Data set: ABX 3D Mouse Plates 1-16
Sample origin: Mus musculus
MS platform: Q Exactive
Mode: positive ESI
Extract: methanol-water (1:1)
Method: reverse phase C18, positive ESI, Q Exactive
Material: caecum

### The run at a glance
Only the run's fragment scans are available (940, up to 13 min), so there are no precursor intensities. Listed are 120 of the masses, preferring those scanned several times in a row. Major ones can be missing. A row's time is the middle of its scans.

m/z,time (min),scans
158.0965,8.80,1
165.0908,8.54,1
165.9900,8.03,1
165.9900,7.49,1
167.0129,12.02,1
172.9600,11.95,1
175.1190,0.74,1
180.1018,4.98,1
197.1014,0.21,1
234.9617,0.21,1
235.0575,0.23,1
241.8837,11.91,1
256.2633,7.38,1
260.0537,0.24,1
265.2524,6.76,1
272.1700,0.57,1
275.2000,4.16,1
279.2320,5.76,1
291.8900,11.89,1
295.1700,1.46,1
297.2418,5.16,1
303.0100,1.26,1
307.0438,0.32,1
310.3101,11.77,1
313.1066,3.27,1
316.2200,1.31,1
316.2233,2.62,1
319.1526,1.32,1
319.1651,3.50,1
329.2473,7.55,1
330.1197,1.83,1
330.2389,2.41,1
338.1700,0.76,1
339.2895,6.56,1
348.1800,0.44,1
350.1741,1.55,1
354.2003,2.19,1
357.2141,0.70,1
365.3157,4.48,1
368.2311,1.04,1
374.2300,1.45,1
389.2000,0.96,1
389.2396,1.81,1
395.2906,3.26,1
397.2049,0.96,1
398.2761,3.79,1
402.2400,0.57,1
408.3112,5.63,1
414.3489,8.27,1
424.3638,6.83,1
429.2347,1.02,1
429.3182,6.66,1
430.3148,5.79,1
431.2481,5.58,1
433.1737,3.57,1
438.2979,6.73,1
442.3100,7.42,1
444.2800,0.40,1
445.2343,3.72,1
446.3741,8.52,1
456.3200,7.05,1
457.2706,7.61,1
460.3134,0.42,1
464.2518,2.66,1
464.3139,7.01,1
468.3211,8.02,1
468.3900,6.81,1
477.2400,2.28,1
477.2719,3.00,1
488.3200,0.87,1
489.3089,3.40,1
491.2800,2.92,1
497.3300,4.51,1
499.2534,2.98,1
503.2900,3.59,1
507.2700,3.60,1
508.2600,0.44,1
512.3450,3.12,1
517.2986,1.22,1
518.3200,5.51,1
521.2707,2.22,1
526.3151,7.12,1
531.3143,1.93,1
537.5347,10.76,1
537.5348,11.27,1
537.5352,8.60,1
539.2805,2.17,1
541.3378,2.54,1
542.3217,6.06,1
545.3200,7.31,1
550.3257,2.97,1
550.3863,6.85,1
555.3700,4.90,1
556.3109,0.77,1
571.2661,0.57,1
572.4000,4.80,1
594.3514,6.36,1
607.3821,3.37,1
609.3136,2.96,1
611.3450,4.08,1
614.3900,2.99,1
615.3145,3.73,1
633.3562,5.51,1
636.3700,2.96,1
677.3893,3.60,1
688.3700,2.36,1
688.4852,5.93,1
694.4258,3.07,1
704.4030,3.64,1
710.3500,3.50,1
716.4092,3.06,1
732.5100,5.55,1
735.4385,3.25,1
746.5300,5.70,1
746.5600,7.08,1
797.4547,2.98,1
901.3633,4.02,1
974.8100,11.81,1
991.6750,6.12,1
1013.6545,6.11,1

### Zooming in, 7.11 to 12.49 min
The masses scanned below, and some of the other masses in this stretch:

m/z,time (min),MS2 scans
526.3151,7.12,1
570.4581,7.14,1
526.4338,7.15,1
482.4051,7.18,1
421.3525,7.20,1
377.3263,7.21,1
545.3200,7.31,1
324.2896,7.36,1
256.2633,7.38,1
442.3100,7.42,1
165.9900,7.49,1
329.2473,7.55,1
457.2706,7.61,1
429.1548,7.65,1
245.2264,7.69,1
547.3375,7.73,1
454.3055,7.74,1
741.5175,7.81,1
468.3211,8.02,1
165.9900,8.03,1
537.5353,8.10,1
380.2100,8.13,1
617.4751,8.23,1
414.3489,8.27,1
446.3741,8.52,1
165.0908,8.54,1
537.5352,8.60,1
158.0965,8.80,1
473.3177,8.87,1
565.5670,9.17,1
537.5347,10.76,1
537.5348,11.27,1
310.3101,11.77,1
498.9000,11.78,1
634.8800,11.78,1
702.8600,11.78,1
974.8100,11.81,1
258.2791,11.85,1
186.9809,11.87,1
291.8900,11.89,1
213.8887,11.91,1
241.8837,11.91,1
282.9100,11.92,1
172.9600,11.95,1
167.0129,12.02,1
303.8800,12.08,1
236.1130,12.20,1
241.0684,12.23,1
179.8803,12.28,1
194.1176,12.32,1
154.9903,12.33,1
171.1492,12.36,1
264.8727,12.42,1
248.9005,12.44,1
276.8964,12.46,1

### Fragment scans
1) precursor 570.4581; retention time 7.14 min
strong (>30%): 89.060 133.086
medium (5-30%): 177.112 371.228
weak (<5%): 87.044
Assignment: Likely formula C29H60O9 ([M+NH4]+, ion C29H64NO9+). Estimated probability 0.96. Class: Organooxygen compounds.
Peak formulas, by exact mass: 87.044 = C4H7O2+; 89.060 = C4H9O2+; 133.086 = C6H13O3+; 177.112 = C8H17O4+; 371.228 = C16H35O9+
Possible structures for C29H60O9 [M+NH4]+ (probability): CCCCCCCCCCCC(C)OCCOCCOCCOCCOCCOCCOCCOCCO (26%); CCCCCCCCCCCCCOCCOCCOCCOCCOCCOCCOCCOCCO (14%); CCCCCCCCCCC(CC)OCCOCCOCCOCCOCCOCCOCCOCCO (in silico) (4%); CCCCCCC(CCCCCC)OCCOCCOCCOCCOCCOCCOCCOCCO (in silico) (3%); not listed (53%)

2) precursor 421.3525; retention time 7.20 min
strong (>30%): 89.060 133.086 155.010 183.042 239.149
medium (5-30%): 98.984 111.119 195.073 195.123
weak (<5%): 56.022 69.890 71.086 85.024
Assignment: Likely formula C23H48O6 ([M+H]+, ion C23H49O6+). Estimated probability 0.94. Class: Organooxygen compounds.
Peak formulas, by exact mass: 71.086 = C5H11+; 195.123 = C8H19O5+; 239.149 = C10H23O6+
Possible structures for C23H48O6 [M+H]+ (probability): 2-[2-[2-[2-(2-tridecoxyethoxy)ethoxy]ethoxy]ethoxy]ethanol, CCCCCCCCCCCCCOCCOCCOCCOCCOCCO (12%); CCCCCCCCCCCC(C)OCCOCCOCCOCCOCCO (in silico) (3%); not listed (85%)

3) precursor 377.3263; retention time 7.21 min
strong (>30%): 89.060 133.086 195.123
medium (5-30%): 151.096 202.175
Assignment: Likely formula C21H44O5 ([M+H]+, ion C21H45O5+). Estimated probability 0.98. Class: Organooxygen compounds.
Peak formulas, by exact mass: 151.096 = C6H15O4+; 195.123 = C8H19O5+
Possible structures for C21H44O5 [M+H]+ (probability): 2-[2-[2-(2-tridecoxyethoxy)ethoxy]ethoxy]ethanol, CCCCCCCCCCCCCOCCOCCOCCOCCO (46%); not listed (54%)

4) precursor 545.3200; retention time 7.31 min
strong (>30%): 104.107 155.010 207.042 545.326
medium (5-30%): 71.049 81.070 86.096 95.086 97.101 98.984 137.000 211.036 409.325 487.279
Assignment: By mass alone: 104.107 C5H14NO+, 97.101 C7H13+, 95.086 C7H11+, 86.096 C5H12N+, 81.070 C6H9+, 71.049 C4H7O+. Often a marker: 104.107 (choline); isomers are possible. Ranked ion formulas (unconfirmed): C28H46N2NaO7+, score 0.37. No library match.

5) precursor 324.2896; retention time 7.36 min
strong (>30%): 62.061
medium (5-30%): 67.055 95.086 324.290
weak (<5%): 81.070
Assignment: [M+H]+ of NAE 18:2, C20H37NO2. Estimated probability 0.96.
Peak formulas, by exact mass: 62.061 = C2H8NO+; 67.055 = C5H7+; 81.070 = C6H9+; 95.086 = C7H11+; 324.290 = C20H38NO2+ (precursor)

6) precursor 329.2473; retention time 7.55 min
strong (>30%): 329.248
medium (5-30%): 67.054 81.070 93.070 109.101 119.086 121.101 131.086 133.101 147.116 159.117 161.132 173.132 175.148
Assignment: The ion is C22H33O2+. Estimated probability 1.00.
Peak formulas, by exact mass: 67.054 = C5H7+; 81.070 = C6H9+; 93.070 = C7H9+; 109.101 = C8H13+; 119.086 = C9H11+; 121.101 = C9H13+; 131.086 = C10H11+; 133.101 = C10H13+; 147.116 = C11H15+; 159.117 = C12H15+; 161.132 = C12H17+; 173.132 = C13H17+; 175.148 = C13H19+; 329.248 = C22H33O2+ (precursor)

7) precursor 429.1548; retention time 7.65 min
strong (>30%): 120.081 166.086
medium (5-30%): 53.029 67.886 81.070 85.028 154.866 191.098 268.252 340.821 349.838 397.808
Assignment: By mass alone: 120.081 C8H10N+, 85.028 C4H5O2+, 81.070 C6H9+. Often a marker: 120.081 (phenylalanine immonium); isomers are possible. Formula: undetermined. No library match.

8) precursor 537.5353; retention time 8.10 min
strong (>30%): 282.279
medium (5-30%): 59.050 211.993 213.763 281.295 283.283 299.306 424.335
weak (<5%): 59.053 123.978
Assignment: Tentatively N-[2-(hexadecanoylamino)ethyl]hexadecanamide, CCCCCCCCCCCCCCCC(=O)NCCNC(=O)CCCCCCCCCCCCCCC or a related isomer (C34H68N2O2, [M+H]+). Estimated probability 0.50. Class: Fatty Acyls.
Peak formulas, by exact mass: 59.050 = C3H7O+; 281.295 = C18H37N2+; 282.279 = C18H36NO+; 299.306 = C18H39N2O+
Possible structures for C34H68N2O2 [M+H]+ (probability): N-[2-(hexadecanoylamino)ethyl]hexadecanamide, CCCCCCCCCCCCCCCC(=O)NCCNC(=O)CCCCCCCCCCCCCCC (39%); not listed (61%)

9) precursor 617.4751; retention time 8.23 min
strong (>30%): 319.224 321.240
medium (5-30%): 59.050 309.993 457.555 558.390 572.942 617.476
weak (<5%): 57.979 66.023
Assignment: Likely formula C36H66O6 ([M+Na]+, ion C36H66NaO6+). Estimated probability 0.74.
Peak formulas, by exact mass: 59.050 = C3H7O+; 319.224 = C18H32NaO3+; 321.240 = C18H34NaO3+; 617.476 = C36H66NaO6+ (precursor)

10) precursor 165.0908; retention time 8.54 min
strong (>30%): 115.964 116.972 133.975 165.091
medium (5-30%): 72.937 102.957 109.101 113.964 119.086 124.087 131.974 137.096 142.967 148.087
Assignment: Best ion formula, uncertain: C10H13O2+. Some main peaks are unassigned, so the spectrum may be mixed.

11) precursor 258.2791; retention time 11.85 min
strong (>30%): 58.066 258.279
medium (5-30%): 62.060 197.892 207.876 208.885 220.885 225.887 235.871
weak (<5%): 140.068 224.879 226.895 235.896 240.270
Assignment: Best ion formula, uncertain: C16H36NO+.

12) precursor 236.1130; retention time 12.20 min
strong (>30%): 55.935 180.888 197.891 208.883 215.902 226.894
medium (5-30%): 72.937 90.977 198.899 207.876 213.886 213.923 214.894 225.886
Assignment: Likely inorganic or metal-containing ion. Estimated probability 0.80.

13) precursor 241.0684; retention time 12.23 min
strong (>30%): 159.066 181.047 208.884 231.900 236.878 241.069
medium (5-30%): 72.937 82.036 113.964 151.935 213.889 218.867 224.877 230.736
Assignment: The ion is C9H14NaO6+. Some main peaks are unassigned, so the spectrum may be mixed.

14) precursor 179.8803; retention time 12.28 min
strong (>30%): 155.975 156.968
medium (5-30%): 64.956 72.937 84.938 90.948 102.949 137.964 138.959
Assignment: Likely inorganic or metal-containing ion. Estimated probability 0.80.

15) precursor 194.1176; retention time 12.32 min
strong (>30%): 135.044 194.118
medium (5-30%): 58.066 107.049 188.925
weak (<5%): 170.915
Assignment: Tentatively (4-carboxyphenyl)methyl-trimethylazanium, C[N+](C)(C)Cc1ccc(C(=O)O)cc1 or a related isomer (C11H16NO2, [M]+). Estimated probability 0.52. Class: Benzene and substituted derivatives.
Peak formulas, by exact mass: 58.066 = C3H8N+; 107.049 = C7H7O+; 135.044 = C8H7O2+; 194.118 = C11H16NO2+ (precursor)
Possible structures for C11H16NO2 [M]+ (probability): (4-carboxyphenyl)methyl-trimethylazanium, C[N+](C)(C)Cc1ccc(C(=O)O)cc1 (39%); (3-carboxyphenyl)methyl-trimethylazanium, C[N+](C)(C)Cc1cccc(C(=O)O)c1 (3%); not listed (58%)

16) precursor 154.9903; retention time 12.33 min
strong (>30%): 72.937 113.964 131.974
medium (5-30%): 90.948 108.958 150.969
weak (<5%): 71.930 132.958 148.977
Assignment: Likely inorganic or metal-containing ion. Estimated probability 0.80.

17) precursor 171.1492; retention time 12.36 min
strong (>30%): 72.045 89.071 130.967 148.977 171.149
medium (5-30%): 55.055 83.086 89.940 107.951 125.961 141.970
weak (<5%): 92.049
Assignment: Tentatively 3-Cyclohexyl-1,1-dimethylurea, CN(C)C(=O)NC1CCCCC1 or a related isomer (C9H18N2O, [M+H]+).

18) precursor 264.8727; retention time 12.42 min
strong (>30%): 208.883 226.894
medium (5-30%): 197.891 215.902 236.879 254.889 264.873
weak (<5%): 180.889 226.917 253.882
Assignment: Likely inorganic or metal-containing ion. Estimated probability 0.80.

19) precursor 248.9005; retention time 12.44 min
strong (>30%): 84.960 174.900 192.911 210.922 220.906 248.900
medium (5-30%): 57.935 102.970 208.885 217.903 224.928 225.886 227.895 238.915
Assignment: Likely inorganic or metal-containing ion. Estimated probability 0.80.

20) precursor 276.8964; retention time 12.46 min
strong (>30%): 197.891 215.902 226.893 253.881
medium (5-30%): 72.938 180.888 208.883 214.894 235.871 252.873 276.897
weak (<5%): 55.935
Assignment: Likely inorganic or metal-containing ion. Estimated probability 0.80.

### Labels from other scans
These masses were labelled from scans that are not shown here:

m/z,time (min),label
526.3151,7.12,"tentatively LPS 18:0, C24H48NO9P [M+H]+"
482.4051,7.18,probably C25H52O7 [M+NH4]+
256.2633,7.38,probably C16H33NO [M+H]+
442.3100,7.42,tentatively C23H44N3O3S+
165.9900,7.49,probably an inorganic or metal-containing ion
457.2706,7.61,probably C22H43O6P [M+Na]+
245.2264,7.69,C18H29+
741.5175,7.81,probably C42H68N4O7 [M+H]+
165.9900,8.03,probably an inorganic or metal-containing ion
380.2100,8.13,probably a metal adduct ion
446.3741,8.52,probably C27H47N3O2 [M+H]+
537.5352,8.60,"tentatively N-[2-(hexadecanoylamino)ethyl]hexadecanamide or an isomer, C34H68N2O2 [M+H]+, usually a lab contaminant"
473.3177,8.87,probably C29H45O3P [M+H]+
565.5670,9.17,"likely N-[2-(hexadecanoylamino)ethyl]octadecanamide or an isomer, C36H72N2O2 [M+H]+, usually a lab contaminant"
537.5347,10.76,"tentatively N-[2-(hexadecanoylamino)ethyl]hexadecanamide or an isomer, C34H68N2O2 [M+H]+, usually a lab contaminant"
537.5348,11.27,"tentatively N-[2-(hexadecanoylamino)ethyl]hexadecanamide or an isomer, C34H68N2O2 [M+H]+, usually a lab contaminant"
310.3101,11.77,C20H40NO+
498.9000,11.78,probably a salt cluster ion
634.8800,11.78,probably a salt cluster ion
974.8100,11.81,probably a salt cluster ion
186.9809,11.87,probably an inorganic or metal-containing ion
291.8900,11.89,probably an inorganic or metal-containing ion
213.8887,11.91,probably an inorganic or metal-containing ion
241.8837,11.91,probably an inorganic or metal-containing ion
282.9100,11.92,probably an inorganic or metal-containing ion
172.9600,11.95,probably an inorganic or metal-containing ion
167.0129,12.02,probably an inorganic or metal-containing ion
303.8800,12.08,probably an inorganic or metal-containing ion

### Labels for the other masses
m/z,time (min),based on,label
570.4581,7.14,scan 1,probably C29H60O9 [M+NH4]+
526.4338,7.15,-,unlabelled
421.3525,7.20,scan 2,probably C23H48O6 [M+H]+
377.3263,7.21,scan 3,probably C21H44O5 [M+H]+
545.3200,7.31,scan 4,unlabelled
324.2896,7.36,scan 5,"NAE 18:2, C20H37NO2 [M+H]+"
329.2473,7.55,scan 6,C22H33O2+
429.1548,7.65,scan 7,unlabelled
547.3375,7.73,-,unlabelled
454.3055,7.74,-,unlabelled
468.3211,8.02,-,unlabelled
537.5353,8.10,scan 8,"tentatively N-[2-(hexadecanoylamino)ethyl]hexadecanamide or an isomer, C34H68N2O2 [M+H]+, usually a lab contaminant"
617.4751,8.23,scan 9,probably C36H66O6 [M+Na]+
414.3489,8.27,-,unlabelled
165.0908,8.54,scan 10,tentatively C10H13O2+ (the spectrum may be mixed)
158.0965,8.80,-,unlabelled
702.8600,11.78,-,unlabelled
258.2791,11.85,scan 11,tentatively C16H36NO+
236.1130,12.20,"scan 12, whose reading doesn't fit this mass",unlabelled
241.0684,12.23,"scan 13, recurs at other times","probably C9H14NaO6+ (the spectrum may be mixed) (perhaps background, or a peak's tail)"
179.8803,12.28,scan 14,probably an inorganic or metal-containing ion
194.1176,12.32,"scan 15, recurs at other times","tentatively (4-carboxyphenyl)methyl-trimethylazanium or an isomer, C11H16NO2 [M]+, usually a lab contaminant (perhaps background, or a peak's tail)"
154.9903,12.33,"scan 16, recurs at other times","probably an inorganic or metal-containing ion (perhaps background, or a peak's tail)"
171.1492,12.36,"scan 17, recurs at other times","tentatively 3-Cyclohexyl-1,1-dimethylurea or an isomer, C9H18N2O [M+H]+ (perhaps background, or a peak's tail)"
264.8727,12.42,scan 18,probably an inorganic or metal-containing ion
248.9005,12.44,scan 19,probably an inorganic or metal-containing ion
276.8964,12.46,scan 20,probably an inorganic or metal-containing ion